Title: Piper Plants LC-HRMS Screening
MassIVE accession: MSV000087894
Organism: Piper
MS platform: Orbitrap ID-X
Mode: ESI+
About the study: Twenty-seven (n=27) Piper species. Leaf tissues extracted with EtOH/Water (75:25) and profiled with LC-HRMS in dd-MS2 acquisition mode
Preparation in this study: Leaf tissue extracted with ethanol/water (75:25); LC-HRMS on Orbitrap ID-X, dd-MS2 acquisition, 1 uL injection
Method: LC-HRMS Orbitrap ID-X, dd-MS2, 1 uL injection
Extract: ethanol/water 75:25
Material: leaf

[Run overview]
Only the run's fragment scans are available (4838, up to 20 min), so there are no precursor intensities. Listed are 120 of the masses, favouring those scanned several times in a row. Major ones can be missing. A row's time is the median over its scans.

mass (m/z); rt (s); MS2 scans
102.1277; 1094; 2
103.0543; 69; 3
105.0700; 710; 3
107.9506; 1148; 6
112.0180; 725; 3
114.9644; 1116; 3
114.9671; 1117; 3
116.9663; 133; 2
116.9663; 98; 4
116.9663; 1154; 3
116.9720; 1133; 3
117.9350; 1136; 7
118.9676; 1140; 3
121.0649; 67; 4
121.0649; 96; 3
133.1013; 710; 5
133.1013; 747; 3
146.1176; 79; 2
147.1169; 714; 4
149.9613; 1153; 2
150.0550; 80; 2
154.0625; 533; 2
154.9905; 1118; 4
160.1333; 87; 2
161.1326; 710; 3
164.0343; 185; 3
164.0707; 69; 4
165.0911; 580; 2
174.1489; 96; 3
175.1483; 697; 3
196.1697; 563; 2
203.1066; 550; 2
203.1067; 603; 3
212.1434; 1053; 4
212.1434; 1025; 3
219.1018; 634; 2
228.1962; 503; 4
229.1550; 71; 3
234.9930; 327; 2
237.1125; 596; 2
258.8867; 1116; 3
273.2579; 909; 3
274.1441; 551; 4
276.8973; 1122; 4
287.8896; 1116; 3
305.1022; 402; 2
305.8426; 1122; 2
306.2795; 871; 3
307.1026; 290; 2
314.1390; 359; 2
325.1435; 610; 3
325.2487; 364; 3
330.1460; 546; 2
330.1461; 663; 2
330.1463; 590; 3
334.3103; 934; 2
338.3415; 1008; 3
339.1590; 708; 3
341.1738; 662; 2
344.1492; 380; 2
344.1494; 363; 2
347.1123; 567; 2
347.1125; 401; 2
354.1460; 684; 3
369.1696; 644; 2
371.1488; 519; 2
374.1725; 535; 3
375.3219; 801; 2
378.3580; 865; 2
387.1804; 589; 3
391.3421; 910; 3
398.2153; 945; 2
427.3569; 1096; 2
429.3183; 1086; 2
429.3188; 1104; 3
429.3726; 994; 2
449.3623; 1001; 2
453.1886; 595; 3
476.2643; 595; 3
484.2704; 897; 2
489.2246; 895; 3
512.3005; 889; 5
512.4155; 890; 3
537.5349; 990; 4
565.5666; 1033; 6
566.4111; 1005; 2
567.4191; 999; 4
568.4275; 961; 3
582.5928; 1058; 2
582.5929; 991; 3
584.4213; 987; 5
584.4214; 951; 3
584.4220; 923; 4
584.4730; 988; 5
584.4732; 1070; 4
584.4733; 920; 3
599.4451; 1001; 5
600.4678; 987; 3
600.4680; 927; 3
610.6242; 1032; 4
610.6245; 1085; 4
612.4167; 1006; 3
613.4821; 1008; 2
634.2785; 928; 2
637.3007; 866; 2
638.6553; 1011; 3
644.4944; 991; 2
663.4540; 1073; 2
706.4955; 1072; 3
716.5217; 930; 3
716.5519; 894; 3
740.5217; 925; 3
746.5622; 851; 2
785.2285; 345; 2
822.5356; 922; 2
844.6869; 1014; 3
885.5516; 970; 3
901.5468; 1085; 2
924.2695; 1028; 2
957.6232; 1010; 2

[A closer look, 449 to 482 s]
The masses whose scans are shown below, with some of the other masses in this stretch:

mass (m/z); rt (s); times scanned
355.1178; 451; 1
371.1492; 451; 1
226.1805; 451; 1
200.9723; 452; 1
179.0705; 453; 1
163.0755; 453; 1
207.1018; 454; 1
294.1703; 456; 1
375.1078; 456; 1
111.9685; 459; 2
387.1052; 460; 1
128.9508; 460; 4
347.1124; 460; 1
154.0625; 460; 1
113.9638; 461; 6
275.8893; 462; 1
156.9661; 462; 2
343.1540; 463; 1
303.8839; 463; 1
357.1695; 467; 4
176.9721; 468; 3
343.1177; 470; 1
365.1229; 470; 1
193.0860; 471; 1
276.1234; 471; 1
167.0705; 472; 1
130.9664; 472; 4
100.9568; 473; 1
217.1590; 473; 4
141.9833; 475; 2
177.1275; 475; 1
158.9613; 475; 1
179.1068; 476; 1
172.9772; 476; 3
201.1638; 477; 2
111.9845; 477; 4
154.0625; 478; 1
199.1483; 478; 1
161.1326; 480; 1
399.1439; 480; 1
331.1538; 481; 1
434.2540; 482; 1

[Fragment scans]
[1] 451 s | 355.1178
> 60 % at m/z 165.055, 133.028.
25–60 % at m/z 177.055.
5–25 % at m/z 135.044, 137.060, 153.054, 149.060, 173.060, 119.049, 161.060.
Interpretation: Fragment formulas: 165.055 C9H9O3+, 133.028 C8H5O2+. C20H19O6+; most likely C20H18O6 as [M+H]+. No structure assigned. Confidence 0.71.

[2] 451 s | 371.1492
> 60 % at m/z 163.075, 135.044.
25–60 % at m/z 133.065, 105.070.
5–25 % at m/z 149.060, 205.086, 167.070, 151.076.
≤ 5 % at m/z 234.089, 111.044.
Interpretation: Assigned product ions: 163.075 C10H11O2+, 135.044 C8H7O2+, 133.065 C9H9O+. Composition C21H23O6+; not identified further. Confidence 0.93.

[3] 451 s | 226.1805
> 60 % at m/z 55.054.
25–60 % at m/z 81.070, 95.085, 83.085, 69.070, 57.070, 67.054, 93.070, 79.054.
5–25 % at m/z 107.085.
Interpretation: Assigned ions: 95.085 C7H11+, 83.085 C6H11+, 81.070 C6H9+, 69.070 C5H9+, 57.070 C4H9+, 55.054 C4H7+. Composition C13H24NO2+; not identified further. Confidence 1.00.

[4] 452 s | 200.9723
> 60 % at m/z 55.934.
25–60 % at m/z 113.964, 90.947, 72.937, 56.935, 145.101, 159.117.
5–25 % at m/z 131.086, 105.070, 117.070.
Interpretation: Probably not a sample metabolite as such: iron adduct ion, FeC5H7NO4+. Confidence 0.96.

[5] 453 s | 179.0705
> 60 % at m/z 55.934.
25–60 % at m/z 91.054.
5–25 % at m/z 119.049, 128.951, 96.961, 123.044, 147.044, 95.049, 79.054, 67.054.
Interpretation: Losses from the precursor: C2H4O2 to 119.049. Best ion formula, uncertain: C10H11O3+. This ion alone may not settle the call. Much of the strong signal is not assigned to this ion.

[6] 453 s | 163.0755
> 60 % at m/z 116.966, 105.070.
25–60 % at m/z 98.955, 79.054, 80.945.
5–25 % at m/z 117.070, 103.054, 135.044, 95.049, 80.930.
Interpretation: Losses from the precursor: C2H4 to 135.044, CH2O2 to 117.070, C2H4O2 to 103.054. Assigned ions: 105.070 C8H9+, 79.054 C6H7+. Composition C10H11O2+; not identified further. Much of the strong signal is not assigned to this ion.

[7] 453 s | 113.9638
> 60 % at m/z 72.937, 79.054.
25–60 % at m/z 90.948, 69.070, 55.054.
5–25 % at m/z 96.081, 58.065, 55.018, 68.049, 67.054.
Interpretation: Probably not a sample metabolite as such: iron adduct ion, FeC2H4NO+. This scan alone may not settle the call. Confidence 0.95.

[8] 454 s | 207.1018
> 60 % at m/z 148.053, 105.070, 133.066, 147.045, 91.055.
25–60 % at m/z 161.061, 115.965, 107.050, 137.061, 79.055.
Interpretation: Best ion formula, uncertain: C12H15O3+. This ion alone may not settle the call.

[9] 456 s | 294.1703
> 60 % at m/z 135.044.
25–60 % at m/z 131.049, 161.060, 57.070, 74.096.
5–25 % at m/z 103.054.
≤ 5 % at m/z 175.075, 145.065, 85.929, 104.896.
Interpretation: Assigned product ions: 135.044 C8H7O2+, 131.049 C9H7O+. Composition C16H24NO4+; not identified further. Confidence 0.99.

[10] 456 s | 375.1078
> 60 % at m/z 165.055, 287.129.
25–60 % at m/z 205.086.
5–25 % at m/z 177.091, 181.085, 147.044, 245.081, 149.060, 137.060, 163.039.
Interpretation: Peaks explained: 205.086 C12H13O3+, 177.091 C11H13O2+, 165.055 C9H9O3+. Best ion formula, uncertain: C19H19O8+. Confidence 0.76.

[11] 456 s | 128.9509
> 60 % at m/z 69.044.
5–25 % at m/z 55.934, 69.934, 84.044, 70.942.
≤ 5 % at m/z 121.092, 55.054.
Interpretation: Best ion formula, uncertain: C2H3Cl2O2+. The call may need more than this one scan. Much of the strong signal is not assigned to this ion.

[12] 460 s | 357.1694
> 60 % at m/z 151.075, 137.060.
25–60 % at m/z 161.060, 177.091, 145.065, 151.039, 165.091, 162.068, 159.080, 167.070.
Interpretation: Fragment formulas: 177.091 C11H13O2+, 161.060 C10H9O2+, 151.075 C9H11O2+, 137.060 C8H9O2+. Composition C21H25O5+; not identified further. Confidence 1.00.

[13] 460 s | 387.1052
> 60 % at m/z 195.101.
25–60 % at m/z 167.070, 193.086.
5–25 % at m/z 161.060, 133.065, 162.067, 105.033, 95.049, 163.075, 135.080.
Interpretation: Formula candidates: C18H20NaO8+, score 0.60; C13H24O11P+, score 0.31. The first would be C18H20O8 as [M+Na]+. If C18H20NaO8+: peaks explained: 195.101 C11H15O3+, 193.086 C11H13O3+, 167.070 C9H11O3+. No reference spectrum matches.

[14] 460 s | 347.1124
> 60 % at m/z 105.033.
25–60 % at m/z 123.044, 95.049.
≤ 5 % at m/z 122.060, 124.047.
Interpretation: Fragments: 123.044 C7H7O2+, 105.033 C7H5O+, 95.049 C6H7O+. Composition C18H19O7+; not identified further. Confidence 1.00.
Chance of each structure: CC(=O)OC1C=CC2OC2(COC(=O)c2ccccc2)C1OC(C)=O as [M+H]+: 0.13 | CC(=O)OC1C=CC(O)C(O)(COC(=O)c2ccccc2)C1OC(C)=O as [M+H-H2O]+: 0.03 | not listed: 0.84

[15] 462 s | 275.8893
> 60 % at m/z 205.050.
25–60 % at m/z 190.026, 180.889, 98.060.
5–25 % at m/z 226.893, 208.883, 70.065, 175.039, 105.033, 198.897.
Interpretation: Low-mass fragments fit 70.065 C4H8N+. Commonly read as 70.065 (proline immonium), though other structures fit. No confident formula. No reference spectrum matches.

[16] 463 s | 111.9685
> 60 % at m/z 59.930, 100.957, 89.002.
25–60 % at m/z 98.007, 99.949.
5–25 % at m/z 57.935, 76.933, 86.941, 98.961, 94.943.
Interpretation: Reads as inorganic or metal-containing ion. Confidence 0.80.

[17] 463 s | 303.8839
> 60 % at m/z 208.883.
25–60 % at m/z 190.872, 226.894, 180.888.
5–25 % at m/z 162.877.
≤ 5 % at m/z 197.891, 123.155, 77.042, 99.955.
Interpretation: Reads as inorganic or metal-containing ion. Confidence 0.80.

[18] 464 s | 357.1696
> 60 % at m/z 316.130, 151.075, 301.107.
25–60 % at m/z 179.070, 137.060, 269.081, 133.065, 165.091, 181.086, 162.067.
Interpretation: Assigned product ions: 301.107 C17H17O5+, 269.081 C16H13O4+, 179.070 C10H11O3+, 151.075 C9H11O2+, 137.060 C8H9O2+, 133.065 C9H9O+. Composition C21H25O5+; not identified further. Confidence 1.00.

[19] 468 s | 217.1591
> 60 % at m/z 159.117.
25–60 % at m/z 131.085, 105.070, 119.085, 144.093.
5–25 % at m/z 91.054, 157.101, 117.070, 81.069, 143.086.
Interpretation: Assigned ions: 159.117 C12H15+, 157.101 C12H13+, 131.085 C10H11+, 119.085 C9H11+, 105.070 C8H9+, 91.054 C7H7+. Composition C15H21O+; not identified further. Confidence 1.00.

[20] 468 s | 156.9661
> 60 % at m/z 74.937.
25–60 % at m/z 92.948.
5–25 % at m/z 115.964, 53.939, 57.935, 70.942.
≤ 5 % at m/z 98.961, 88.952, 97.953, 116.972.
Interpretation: Reads as inorganic or metal-containing ion. Confidence 0.80.

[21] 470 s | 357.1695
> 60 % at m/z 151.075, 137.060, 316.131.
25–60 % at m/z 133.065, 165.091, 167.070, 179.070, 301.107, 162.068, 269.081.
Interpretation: Assigned product ions: 151.075 C9H11O2+, 137.060 C8H9O2+. Composition C21H25O5+; not identified further. Confidence 1.00.

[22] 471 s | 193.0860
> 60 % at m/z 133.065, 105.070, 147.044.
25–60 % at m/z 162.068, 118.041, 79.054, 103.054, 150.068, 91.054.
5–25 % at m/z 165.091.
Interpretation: Peaks explained: 147.044 C9H7O2+, 133.065 C9H9O+, 105.070 C8H9+. Composition C11H13O3+; not identified further. Confidence 1.00.

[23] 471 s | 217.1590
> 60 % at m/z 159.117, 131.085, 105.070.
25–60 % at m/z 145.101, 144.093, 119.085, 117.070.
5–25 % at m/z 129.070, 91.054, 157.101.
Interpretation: Fragments: 159.117 C12H15+, 145.101 C11H13+, 131.085 C10H11+, 105.070 C8H9+. Composition C15H21O+; not identified further. Confidence 1.00.

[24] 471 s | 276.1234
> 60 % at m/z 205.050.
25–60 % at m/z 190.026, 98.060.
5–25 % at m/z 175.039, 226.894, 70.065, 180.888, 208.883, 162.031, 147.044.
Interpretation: C15H18NO4+; most likely C15H17NO4 as [M+H]+. No structure assigned. Confidence 0.98.
Chance of each structure for C15H17NO4 [M+H]+: COc1cc2c(cc1C=CC(=O)N1CCCC1)OCO2: 0.49 | COc1cc(C=CC(=O)N2CCCC2)cc2c1OCO2: 0.05 | not listed: 0.46

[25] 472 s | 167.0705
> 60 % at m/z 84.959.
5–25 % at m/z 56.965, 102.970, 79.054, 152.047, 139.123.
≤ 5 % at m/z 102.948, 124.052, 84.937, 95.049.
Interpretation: Probably not a sample metabolite as such: calcium adduct ion, CaC3H15N2O3+. Confidence 0.54.

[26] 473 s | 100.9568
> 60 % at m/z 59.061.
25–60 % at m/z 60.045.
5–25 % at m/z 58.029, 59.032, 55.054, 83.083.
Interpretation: No confident formula. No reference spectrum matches.

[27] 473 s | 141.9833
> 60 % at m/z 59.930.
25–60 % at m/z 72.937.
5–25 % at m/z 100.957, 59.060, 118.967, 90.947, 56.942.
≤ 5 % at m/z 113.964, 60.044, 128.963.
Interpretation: Reads as inorganic or metal-containing ion. Confidence 0.80.

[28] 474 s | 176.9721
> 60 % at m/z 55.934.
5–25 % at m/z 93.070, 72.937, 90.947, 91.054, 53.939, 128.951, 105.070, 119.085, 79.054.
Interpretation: Reads as inorganic or metal-containing ion. Confidence 0.80.

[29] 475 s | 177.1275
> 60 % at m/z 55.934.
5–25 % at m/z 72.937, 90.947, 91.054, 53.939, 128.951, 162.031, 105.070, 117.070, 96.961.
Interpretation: Low-mass fragments fit 117.070 C9H9+, 105.070 C8H9+, 91.054 C7H7+. No confident formula. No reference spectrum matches.

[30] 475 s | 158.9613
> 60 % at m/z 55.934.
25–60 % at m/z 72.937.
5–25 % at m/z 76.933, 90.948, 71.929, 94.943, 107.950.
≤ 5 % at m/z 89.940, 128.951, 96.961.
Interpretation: Reads as inorganic or metal-containing ion. Confidence 0.80.

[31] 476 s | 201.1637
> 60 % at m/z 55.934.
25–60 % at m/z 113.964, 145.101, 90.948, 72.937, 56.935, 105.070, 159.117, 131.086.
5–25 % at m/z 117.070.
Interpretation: Losses from the precursor: C3H6 to 159.117, C4H8 to 145.101. Fragments: 159.117 C12H15+, 145.101 C11H13+, 131.086 C10H11+, 105.070 C8H9+. Best ion formula, uncertain: C15H21+. Confidence 0.76.

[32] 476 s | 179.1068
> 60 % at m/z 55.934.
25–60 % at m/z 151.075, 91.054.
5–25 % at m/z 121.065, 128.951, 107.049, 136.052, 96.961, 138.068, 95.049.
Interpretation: Losses from the precursor: C2H4 to 151.075. Peaks explained: 151.075 C9H11O2+, 121.065 C8H9O+, 107.049 C7H7O+, 95.049 C6H7O+, 91.054 C7H7+. C11H15O2+; most likely C11H14O2 as [M+H]+. No structure assigned. Much of the strong signal is not assigned to this ion.

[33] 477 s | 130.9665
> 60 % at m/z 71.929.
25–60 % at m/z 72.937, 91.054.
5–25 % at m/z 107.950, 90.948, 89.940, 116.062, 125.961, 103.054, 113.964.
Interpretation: Reads as inorganic or metal-containing ion. Confidence 0.80.

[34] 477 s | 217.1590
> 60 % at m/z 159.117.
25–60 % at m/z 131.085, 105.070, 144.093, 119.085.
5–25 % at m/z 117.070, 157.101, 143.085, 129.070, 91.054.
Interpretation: Fragments: 159.117 C12H15+, 157.101 C12H13+, 131.085 C10H11+, 119.085 C9H11+, 117.070 C9H9+, 105.070 C8H9+. Composition C15H21O+; not identified further. Confidence 1.00.

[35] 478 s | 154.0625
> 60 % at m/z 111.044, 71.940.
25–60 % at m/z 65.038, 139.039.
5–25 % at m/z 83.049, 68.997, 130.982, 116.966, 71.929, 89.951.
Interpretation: Low-mass fragments fit 139.039 C7H7O3+, 111.044 C6H7O2+, 83.049 C5H7O+, 65.038 C5H5+. No confident formula. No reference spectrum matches.

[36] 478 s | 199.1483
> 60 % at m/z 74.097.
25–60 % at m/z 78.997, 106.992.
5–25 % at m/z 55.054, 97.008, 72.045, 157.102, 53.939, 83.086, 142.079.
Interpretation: Composition C15H19+; not identified further. This ion alone may not settle the call. Much of the strong signal is not assigned to this ion.

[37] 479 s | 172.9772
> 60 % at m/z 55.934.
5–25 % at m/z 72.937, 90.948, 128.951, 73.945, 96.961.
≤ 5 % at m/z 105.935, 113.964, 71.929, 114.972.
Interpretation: Reads as inorganic or metal-containing ion. Confidence 0.80.

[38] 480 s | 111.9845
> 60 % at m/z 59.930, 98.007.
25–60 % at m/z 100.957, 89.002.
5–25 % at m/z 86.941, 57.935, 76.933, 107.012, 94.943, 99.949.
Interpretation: Reads as inorganic or metal-containing ion. Confidence 0.80.

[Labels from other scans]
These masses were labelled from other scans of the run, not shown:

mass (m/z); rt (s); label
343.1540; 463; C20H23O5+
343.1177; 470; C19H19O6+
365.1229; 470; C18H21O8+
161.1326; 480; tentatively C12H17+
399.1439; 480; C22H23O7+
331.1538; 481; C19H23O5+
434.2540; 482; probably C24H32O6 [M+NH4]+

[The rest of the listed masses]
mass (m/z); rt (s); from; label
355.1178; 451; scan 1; probably C20H18O6 [M+H]+
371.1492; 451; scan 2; C21H23O6+
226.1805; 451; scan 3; C13H24NO2+
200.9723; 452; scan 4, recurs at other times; probably an iron adduct ion (perhaps background, or a peak's tail)
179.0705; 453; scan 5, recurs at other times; tentatively C10H11O3+ (the spectrum may be mixed) (perhaps background, or a peak's tail)
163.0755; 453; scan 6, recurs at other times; probably C10H11O2+ (the spectrum may be mixed) (perhaps background, or a peak's tail)
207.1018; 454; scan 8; tentatively C12H15O3+
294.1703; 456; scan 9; C16H24NO4+
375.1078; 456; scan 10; tentatively C19H19O8+
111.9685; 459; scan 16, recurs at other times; probably an inorganic or metal-containing ion (perhaps background, or a peak's tail)
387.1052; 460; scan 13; unknown
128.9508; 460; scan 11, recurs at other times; tentatively C2H3Cl2O2+ (the spectrum may be mixed) (perhaps background, or a peak's tail)
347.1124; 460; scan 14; C18H19O7+
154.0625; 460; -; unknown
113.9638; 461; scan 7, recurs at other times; probably an iron adduct ion (perhaps background, or a peak's tail)
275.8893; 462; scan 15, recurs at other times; unknown (perhaps background, or a peak's tail)
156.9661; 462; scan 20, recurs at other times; probably an inorganic or metal-containing ion (perhaps background, or a peak's tail)
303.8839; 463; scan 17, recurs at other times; probably an inorganic or metal-containing ion (perhaps background, or a peak's tail)
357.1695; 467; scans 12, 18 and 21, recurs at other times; C21H25O5+ (perhaps background, or a peak's tail)
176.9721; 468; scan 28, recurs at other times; probably an inorganic or metal-containing ion (perhaps background, or a peak's tail)
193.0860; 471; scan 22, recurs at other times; C11H13O3+ (perhaps background, or a peak's tail)
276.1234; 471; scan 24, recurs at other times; probably C15H17NO4 [M+H]+ (perhaps background, or a peak's tail)
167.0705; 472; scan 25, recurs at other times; probably a calcium adduct ion (perhaps background, or a peak's tail)
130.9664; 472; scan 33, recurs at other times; probably an inorganic or metal-containing ion (perhaps background, or a peak's tail)
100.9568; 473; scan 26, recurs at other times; unknown (perhaps background, or a peak's tail)
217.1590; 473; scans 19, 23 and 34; C15H21O+
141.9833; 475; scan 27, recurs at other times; probably an inorganic or metal-containing ion (perhaps background, or a peak's tail)
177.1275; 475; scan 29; unknown
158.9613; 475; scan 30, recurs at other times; probably an inorganic or metal-containing ion (perhaps background, or a peak's tail)
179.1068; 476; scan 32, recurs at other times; probably C11H14O2 [M+H]+ (the spectrum may be mixed) (perhaps background, or a peak's tail)
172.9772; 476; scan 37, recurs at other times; probably an inorganic or metal-containing ion (perhaps background, or a peak's tail)
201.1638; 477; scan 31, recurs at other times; tentatively C15H21+ (perhaps background, or a peak's tail)
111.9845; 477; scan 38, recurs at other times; probably an inorganic or metal-containing ion (perhaps background, or a peak's tail)
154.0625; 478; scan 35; unknown
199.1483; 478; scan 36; probably C15H19+ (the spectrum may be mixed)